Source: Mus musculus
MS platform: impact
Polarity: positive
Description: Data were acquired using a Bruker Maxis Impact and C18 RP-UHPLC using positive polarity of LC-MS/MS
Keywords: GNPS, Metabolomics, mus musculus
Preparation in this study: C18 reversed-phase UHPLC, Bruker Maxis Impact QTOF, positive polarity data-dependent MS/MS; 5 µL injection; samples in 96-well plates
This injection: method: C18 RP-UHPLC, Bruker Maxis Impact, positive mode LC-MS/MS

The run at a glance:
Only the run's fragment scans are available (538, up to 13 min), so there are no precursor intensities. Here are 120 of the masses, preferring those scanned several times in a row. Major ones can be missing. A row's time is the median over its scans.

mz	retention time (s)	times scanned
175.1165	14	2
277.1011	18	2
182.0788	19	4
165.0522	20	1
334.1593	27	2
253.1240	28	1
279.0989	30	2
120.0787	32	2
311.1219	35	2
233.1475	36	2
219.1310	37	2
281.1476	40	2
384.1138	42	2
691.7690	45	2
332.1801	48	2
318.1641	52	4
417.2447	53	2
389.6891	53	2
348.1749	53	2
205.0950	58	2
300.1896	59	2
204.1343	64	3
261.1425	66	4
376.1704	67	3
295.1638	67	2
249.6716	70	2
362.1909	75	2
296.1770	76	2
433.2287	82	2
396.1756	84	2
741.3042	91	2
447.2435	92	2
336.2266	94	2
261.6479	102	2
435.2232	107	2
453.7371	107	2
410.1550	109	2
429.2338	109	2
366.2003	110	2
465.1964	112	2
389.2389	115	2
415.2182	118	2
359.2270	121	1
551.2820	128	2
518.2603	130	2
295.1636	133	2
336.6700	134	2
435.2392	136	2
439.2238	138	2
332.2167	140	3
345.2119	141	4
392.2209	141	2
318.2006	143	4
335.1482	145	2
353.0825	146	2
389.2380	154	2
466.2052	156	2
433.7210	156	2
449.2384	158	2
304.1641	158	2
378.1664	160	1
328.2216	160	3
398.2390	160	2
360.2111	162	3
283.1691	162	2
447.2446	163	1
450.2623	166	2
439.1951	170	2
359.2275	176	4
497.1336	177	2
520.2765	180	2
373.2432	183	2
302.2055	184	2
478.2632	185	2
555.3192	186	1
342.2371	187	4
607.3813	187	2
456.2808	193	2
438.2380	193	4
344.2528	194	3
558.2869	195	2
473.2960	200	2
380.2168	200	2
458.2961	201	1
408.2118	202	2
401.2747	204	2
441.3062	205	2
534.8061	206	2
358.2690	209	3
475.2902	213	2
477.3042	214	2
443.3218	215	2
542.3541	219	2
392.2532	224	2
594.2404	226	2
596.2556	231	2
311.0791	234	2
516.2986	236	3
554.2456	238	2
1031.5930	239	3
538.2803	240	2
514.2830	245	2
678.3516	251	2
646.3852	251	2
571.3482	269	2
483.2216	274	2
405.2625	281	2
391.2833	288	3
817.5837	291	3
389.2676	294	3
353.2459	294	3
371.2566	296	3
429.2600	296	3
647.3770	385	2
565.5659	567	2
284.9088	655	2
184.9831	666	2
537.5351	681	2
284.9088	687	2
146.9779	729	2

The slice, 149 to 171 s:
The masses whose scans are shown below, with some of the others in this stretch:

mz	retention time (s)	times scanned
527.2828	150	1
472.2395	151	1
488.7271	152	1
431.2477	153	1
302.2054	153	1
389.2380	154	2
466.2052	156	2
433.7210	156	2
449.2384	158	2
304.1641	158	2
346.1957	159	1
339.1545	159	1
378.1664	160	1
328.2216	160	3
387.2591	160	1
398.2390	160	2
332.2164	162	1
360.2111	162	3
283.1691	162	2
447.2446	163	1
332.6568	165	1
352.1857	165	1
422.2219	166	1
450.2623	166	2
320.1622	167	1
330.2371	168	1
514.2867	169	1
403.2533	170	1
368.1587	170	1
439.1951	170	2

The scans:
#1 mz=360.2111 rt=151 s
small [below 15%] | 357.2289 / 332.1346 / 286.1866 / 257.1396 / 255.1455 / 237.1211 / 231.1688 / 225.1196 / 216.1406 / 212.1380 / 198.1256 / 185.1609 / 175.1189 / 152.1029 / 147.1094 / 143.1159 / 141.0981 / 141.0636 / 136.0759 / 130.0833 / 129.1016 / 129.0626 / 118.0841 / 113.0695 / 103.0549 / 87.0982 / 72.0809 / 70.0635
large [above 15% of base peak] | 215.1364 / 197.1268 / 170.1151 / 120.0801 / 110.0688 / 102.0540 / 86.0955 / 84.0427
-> [M+H]+ of C16H29N3O6; a weak lead is Glu-Ile-Val, CCC(C)C(NC(=O)C(N)CCC(=O)O)C(=O)NC(C(=O)O)C(C)C or something close to it. Class: Polypeptides.
Possible structures for C16H29N3O6 [M+H]+ (probability):
Glu-Ile-Val, CCC(C)C(NC(=O)C(N)CCC(=O)O)C(=O)NC(C(=O)O)C(C)C 0.34
Glu-Leu-Val, CC(C)CC(NC(=O)C(N)CCC(=O)O)C(=O)NC(C(=O)O)C(C)C 0.09
something else 0.57
Annotated peaks:
231.1688 C11H23N2O3+
225.1196 C11H17N2O3+
215.1364 C10H19N2O3+
212.1380 C10H18N3O2+
198.1256 C14H16N+
197.1268 C10H17N2O2+
170.1151 C9H16NO2+
143.1159 C7H15N2O+
141.0636 C6H9N2O2+
129.1016 C6H13N2O+
118.0841 C5H12NO2+
113.0695 C5H9N2O+
110.0688 C5H8N3+
102.0540 C4H8NO2+
86.0955 C5H12N+
84.0427 C4H6NO+
72.0809 C4H10N+
70.0635 C4H8N+

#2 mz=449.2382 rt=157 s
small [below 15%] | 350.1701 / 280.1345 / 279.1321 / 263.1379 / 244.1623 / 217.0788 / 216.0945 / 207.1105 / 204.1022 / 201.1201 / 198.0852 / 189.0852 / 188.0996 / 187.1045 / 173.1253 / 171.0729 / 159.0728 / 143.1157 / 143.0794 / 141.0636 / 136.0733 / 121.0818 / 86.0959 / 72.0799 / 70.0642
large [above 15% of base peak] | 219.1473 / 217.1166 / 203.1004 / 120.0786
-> Ion C22H33N4O6+, likely [M+H]+ of C22H32N4O6; structure open. Class: Polypeptides.
Possible structures for C22H32N4O6 [M+H]+ (probability):
CC(C)C(N)C(=O)NC(Cc1ccccc1)C(=O)N1CCCC1C(=O)NC(CO)C(=O)O (in silico) 0.08
CC(C)C(NC(=O)C(N)Cc1ccccc1)C(=O)N1CCCC1C(=O)NC(CO)C(=O)O (in silico) 0.07
something else 0.85
Annotated peaks:
279.1321 C14H19N2O4+
219.1473 C13H19N2O+
217.1166 C9H17N2O4+
217.0788 C8H13N2O5+
207.1105 C11H15N2O2+
203.1004 C8H15N2O4+
201.1201 C9H17N2O3+
198.0852 C8H12N3O3+
189.0852 C7H13N2O4+
188.0996 C7H14N3O3+
187.1045 C8H15N2O3+
173.1253 C8H17N2O2+
86.0959 C5H12N+
70.0642 C4H8N+

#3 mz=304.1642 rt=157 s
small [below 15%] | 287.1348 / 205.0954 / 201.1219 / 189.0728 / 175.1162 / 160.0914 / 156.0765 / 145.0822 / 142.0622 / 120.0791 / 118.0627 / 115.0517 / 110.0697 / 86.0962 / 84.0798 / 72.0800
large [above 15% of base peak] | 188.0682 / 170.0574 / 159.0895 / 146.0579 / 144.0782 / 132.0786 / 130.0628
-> [M+H]+ of C16H21N3O3; a weak lead is Val-trp, CC(C)C(N)C(=O)NC(Cc1c[nH]c2ccccc12)C(=O)O or something close to it.
Annotated peaks:
287.1348 C16H19N2O3+ (loss of NH3)
205.0954 C11H13N2O2+ (loss of C5H9NO)
188.0682 C11H10NO2+
170.0574 C11H8NO+
159.0895 C10H11N2+
146.0579 C9H8NO+
144.0782 C10H10N+
142.0622 C10H8N+
132.0786 C9H10N+
130.0628 C9H8N+
118.0627 C8H8N+
115.0517 C9H7+
110.0697 C5H8N3+
86.0962 C5H12N+
84.0798 C5H10N+
72.0800 C4H10N+

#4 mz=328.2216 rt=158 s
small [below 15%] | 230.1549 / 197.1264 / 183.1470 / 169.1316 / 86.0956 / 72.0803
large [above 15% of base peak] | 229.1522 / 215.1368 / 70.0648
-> [M+H]+ of C16H29N3O4; a weak lead is Diprotin B, CC(C)CC(NC(=O)C1CCCN1C(=O)C(N)C(C)C)C(=O)O or something close to it. Class: Carboxylic acids and derivatives.
Possible structures for C16H29N3O4 [M+H]+ (probability):
Diprotin B, CC(C)CC(NC(=O)C1CCCN1C(=O)C(N)C(C)C)C(=O)O 0.30
CCC(C)C(NC(=O)C1CCCN1C(=O)C(N)C(C)C)C(=O)O 0.11
something else 0.59
Annotated peaks:
229.1522 C11H21N2O3+ (loss of C5H9NO)
215.1368 C10H19N2O3+
183.1470 C10H19N2O+
169.1316 C9H17N2O+
86.0956 C5H12N+
72.0803 C4H10N+
70.0648 C4H8N+

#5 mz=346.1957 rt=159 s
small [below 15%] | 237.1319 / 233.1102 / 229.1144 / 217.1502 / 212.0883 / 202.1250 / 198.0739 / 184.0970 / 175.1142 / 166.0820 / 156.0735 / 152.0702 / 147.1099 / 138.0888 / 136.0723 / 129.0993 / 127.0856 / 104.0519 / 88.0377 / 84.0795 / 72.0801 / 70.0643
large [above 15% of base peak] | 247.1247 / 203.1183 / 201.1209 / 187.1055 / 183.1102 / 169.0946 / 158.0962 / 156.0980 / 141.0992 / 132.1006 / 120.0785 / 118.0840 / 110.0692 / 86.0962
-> Ion C15H28N3O6+, likely [M+H]+ of C15H27N3O6; structure open.
Annotated peaks:
247.1247 C10H19N2O5+ (loss of C5H9NO)
237.1319 C10H21O6+
233.1102 C9H17N2O5+
229.1144 C10H17N2O4+
212.0883 C10H14NO4+
201.1209 C9H17N2O3+
198.0739 C9H12NO4+
187.1055 C8H15N2O3+
183.1102 C9H15N2O2+
169.0946 C8H13N2O2+
152.0702 C8H10NO2+
147.1099 C6H15N2O2+
138.0888 C8H12NO+
132.1006 C6H14NO2+
127.0856 C6H11N2O+
118.0840 C5H12NO2+
110.0692 C5H8N3+
88.0377 C3H6NO2+
86.0962 C5H12N+
84.0795 C5H10N+
72.0801 C4H10N+
70.0643 C4H8N+

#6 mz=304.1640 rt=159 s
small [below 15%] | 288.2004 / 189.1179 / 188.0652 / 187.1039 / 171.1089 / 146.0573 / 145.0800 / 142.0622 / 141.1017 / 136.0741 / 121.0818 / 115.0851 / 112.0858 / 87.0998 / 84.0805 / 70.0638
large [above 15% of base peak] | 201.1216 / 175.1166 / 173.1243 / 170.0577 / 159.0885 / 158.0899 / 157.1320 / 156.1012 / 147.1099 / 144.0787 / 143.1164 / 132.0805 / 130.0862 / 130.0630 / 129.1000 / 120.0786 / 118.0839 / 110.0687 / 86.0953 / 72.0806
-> [M+H]+ of C16H21N3O3; a weak lead is tryptophylvaline, CC(C)C(NC(=O)C(N)Cc1c[nH]c2ccccc12)C(=O)O or something close to it. Class: Carboxylic acids and derivatives.
Annotated peaks:
201.1216 C9H17N2O3+
170.0577 C11H8NO+
158.0899 C6H12N3O2+
157.1320 C8H17N2O+
156.1012 C8H14NO2+
147.1099 C6H15N2O2+
146.0573 C9H8NO+
144.0787 C10H10N+
143.1164 C7H15N2O+
142.0622 C10H8N+
141.1017 C7H13N2O+
132.0805 C9H10N+
130.0862 C6H12NO2+
130.0630 C9H8N+
129.1000 C6H13N2O+
118.0839 C5H12NO2+
115.0851 C5H11N2O+
112.0858 C5H10N3+
86.0953 C5H12N+
84.0805 C5H10N+
72.0806 C4H10N+
70.0638 C4H8N+

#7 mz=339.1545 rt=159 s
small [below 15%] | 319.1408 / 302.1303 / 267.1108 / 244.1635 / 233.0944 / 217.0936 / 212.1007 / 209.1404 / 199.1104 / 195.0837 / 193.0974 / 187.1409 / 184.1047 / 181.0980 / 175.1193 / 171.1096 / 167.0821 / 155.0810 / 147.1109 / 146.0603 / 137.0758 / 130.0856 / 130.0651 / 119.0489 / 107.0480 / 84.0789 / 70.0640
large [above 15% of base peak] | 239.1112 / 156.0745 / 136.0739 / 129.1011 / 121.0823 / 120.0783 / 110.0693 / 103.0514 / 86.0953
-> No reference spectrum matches. Formula: undetermined. Losses from the precursor: C6H10O4 to 193.0974. By mass alone: 130.0856 C6H12NO2+, 86.0953 C5H12N+, 84.0789 C5H10N+, 70.0640 C4H8N+.

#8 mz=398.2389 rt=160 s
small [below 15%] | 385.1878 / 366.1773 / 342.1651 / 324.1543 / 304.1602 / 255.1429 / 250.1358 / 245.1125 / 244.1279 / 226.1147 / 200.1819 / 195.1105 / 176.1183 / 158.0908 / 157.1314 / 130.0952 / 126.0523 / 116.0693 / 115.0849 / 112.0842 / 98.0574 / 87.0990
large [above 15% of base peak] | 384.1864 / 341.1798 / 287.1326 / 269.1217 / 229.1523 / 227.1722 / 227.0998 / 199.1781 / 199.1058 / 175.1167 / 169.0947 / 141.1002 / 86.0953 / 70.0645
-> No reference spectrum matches. Formula: undetermined. By mass alone: 130.0952 C5H12N3O+, 116.0693 C5H10NO2+, 115.0849 C5H11N2O+, 86.0953 C5H12N+, 70.0645 C4H8N+.

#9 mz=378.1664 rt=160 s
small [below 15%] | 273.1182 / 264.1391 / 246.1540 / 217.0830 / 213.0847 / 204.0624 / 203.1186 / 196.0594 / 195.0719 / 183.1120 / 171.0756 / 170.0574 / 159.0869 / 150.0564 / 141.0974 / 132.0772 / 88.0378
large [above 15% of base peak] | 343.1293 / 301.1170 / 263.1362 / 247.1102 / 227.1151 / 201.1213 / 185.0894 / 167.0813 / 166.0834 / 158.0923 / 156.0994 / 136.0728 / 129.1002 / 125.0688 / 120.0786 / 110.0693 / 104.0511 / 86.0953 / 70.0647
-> Ion C18H24N3O6+, likely [M+H]+ of C18H23N3O6; structure open.
Possible structures for C18H23N3O6 [M+H]+ (probability):
Asp-Pro-Phe, NC(CC(=O)O)C(=O)N1CCCC1C(=O)NC(Cc1ccccc1)C(=O)O 0.53
something else 0.47
Annotated peaks:
301.1170 C16H17N2O4+ (loss of C2H7NO2)
263.1362 C14H19N2O3+
227.1151 C14H15N2O+
217.0830 C13H13O3+
213.0847 C9H13N2O4+
204.0624 C11H10NO3+
201.1213 C9H17N2O3+
196.0594 C9H10NO4+
185.0894 C8H13N2O3+
183.1120 C9H15N2O2+
171.0756 C7H11N2O3+
170.0574 C11H8NO+
166.0834 C9H12NO2+
156.0994 C8H14NO2+
129.1002 C6H13N2O+
125.0688 C6H9N2O+
110.0693 C5H8N3+
88.0378 C3H6NO2+
86.0953 C5H12N+
70.0647 C4H8N+

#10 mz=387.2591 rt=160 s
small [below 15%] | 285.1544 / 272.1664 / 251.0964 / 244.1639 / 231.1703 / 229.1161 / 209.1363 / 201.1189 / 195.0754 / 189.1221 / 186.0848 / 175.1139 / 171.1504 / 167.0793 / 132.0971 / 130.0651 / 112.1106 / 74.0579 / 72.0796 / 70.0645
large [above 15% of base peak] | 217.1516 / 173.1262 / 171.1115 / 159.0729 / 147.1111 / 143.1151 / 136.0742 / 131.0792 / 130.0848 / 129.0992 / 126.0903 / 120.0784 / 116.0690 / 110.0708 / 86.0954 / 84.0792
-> Ion C18H35N4O5+, likely [M+H]+ of C18H34N4O5; structure open.
Possible structures for C18H34N4O5 [M+H]+ (probability):
CC(N)C(=O)NC(C(=O)NC(C(=O)NC(C(=O)O)C(C)C)C(C)C)C(C)C (in silico) 0.04
CCC(C)C(NC(=O)CN)C(=O)NC(C(=O)NC(C(=O)O)C(C)C)C(C)C (in silico) 0.03
CC(C)CC(NC(=O)CN)C(=O)NC(C(=O)NC(C(=O)O)C(C)C)C(C)C (in silico) 0.03
something else 0.90
Annotated peaks:
244.1639 C11H22N3O3+
231.1703 C16H23O+
229.1161 C10H17N2O4+
217.1516 C10H21N2O3+
195.0754 C9H11N2O3+
189.1221 C8H17N2O3+
186.0848 C7H12N3O3+
173.1262 C8H17N2O2+
171.1115 C8H15N2O2+
167.0793 C8H11N2O2+
147.1111 C6H15N2O2+
143.1151 C7H15N2O+
131.0792 C5H11N2O2+
130.0848 C6H12NO2+
130.0651 C9H8N+
126.0903 C7H12NO+
116.0690 C5H10NO2+
112.1106 C7H14N+
110.0708 C5H8N3+
86.0954 C5H12N+
84.0792 C5H10N+
72.0796 C4H10N+
70.0645 C4H8N+

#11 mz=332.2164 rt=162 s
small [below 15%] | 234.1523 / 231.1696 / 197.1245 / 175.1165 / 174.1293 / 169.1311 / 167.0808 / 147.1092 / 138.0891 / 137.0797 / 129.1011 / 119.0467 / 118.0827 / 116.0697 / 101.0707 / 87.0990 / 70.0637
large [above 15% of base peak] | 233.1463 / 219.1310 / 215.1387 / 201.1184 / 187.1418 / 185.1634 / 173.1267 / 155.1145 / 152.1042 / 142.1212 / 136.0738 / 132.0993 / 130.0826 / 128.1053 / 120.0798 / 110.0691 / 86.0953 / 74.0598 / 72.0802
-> Ion C15H30N3O5+, likely [M+H]+ of C15H29N3O5; structure open.
Possible structures for C15H29N3O5 [M+H]+ (probability):
Thr-Val-Ile, CCC(C)C(NC(=O)C(NC(=O)C(N)C(C)O)C(C)C)C(=O)O 0.19
Thr-Val-Leu, CC(C)CC(NC(=O)C(NC(=O)C(N)C(C)O)C(C)C)C(=O)O 0.17
something else 0.64
Annotated peaks:
233.1463 C10H21N2O4+ (loss of C5H9NO)
231.1696 C11H23N2O3+
219.1310 C9H19N2O4+
187.1418 C9H19N2O2+
185.1634 C10H21N2O+
173.1267 C8H17N2O2+
169.1311 C9H17N2O+
167.0808 C8H11N2O2+
152.1042 C9H14NO+
142.1212 C8H16NO+
138.0891 C8H12NO+
132.0993 C6H14NO2+
129.1011 C6H13N2O+
128.1053 C7H14NO+
116.0697 C5H10NO2+
110.0691 C5H8N3+
101.0707 C4H9N2O+
86.0953 C5H12N+
74.0598 C3H8NO+
72.0802 C4H10N+
70.0637 C4H8N+

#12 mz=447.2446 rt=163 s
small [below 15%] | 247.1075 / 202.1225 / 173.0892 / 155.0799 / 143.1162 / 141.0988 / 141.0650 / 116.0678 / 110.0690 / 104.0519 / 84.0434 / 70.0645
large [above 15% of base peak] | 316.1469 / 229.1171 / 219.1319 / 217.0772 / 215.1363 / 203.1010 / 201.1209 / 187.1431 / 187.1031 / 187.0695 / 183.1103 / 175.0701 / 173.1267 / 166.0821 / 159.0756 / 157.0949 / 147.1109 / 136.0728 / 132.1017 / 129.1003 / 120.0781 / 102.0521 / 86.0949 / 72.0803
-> Ion C19H35N4O8+, likely [M+H]+ of C19H34N4O8; structure open.
Annotated peaks:
316.1469 C13H22N3O6+
229.1171 C10H17N2O4+
219.1319 C9H19N2O4+
215.1363 C10H19N2O3+
203.1010 C8H15N2O4+
201.1209 C9H17N2O3+
187.1431 C9H19N2O2+
187.0695 C7H11N2O4+
183.1103 C9H15N2O2+
175.0701 C6H11N2O4+
173.1267 C8H17N2O2+
173.0892 C7H13N2O3+
159.0756 C6H11N2O3+
157.0949 C7H13N2O2+
155.0799 C7H11N2O2+
147.1109 C6H15N2O2+
143.1162 C7H15N2O+
141.0650 C6H9N2O2+
132.1017 C6H14NO2+
129.1003 C6H13N2O+
110.0690 C5H8N3+
86.0949 C5H12N+
84.0434 C4H6NO+
72.0803 C4H10N+
70.0645 C4H8N+

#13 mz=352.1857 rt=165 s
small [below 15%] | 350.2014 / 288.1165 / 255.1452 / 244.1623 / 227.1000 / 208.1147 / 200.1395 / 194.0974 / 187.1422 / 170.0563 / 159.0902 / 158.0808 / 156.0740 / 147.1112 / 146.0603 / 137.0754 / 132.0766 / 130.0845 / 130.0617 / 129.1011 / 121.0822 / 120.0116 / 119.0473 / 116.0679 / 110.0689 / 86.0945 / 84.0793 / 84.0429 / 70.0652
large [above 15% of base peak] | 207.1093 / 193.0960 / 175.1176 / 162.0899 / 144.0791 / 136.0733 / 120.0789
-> Ion C17H26N3O5+, likely [M+H]+ of C17H25N3O5; structure open.
Annotated peaks:
255.1452 C16H19N2O+
244.1623 C11H22N3O3+
227.1000 C10H15N2O4+
207.1093 C11H15N2O2+
200.1395 C14H18N+
193.0960 C10H13N2O2+
162.0899 C10H12NO+
159.0902 C10H11N2+
156.0740 C6H10N3O2+
147.1112 C6H15N2O2+
144.0791 C10H10N+
130.0845 C6H12NO2+
129.1011 C6H13N2O+
119.0473 C8H7O+
110.0689 C5H8N3+
86.0945 C5H12N+
84.0793 C5H10N+
84.0429 C4H6NO+
70.0652 C4H8N+

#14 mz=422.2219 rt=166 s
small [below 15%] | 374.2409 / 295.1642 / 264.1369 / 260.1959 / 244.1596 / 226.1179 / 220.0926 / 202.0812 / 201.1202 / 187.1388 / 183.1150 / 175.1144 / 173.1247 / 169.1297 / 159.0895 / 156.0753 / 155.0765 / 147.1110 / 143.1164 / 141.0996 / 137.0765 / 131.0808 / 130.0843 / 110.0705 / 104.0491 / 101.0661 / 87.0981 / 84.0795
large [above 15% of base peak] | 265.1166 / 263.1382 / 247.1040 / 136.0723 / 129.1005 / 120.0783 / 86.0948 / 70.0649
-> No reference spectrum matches. Formula: undetermined. By mass alone: 104.0491 C7H6N+, 86.0948 C5H12N+, 84.0795 C5H10N+, 70.0649 C4H8N+.

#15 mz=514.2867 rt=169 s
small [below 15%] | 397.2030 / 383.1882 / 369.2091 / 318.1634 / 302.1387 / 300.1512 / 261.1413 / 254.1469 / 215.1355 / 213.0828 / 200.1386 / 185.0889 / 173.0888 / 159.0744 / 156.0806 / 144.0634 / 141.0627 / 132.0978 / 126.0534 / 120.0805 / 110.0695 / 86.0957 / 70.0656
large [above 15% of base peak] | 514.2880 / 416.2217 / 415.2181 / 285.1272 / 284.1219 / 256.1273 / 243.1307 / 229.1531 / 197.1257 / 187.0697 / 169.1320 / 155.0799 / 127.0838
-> Ion C23H40N5O8+, likely [M+H]+ of C23H39N5O8; structure open.
Annotated peaks:
397.2030 C18H29N4O6+
383.1882 C17H27N4O6+
369.2091 C17H29N4O5+
318.1634 C13H24N3O6+
300.1512 C13H22N3O5+
284.1219 C12H18N3O5+
261.1413 C11H21N2O5+
256.1273 C11H18N3O4+
254.1469 C12H20N3O3+
243.1307 C11H19N2O4+
229.1531 C11H21N2O3+
197.1257 C10H17N2O2+
187.0697 C7H11N2O4+
169.1320 C9H17N2O+
159.0744 C6H11N2O3+
155.0799 C7H11N2O2+
144.0634 C6H10NO3+
126.0534 C6H8NO2+
110.0695 C5H8N3+
86.0957 C5H12N+
70.0656 C4H8N+

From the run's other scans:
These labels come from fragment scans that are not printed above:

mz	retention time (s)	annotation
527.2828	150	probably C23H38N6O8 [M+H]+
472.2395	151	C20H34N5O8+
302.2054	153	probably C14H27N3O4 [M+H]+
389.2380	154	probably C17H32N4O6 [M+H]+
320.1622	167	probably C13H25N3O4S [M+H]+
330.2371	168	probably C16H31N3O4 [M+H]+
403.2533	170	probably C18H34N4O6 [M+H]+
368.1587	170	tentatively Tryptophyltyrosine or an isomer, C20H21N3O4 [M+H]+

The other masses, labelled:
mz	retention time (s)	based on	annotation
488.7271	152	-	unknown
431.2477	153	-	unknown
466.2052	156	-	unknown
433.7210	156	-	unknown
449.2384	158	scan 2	probably C22H32N4O6 [M+H]+
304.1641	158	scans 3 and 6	tentatively Val-trp or an isomer, C16H21N3O3 [M+H]+
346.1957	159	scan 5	probably C15H27N3O6 [M+H]+
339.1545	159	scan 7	unknown
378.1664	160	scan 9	probably C18H23N3O6 [M+H]+
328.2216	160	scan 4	tentatively Diprotin B or an isomer, C16H29N3O4 [M+H]+
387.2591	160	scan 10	probably C18H34N4O5 [M+H]+
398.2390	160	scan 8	unknown
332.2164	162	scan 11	probably C15H29N3O5 [M+H]+
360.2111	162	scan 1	tentatively Glu-Ile-Val or an isomer, C16H29N3O6 [M+H]+
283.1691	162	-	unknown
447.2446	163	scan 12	probably C19H34N4O8 [M+H]+
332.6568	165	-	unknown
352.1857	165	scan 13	probably C17H25N3O5 [M+H]+
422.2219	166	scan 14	unknown
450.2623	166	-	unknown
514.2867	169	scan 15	probably C23H39N5O8 [M+H]+
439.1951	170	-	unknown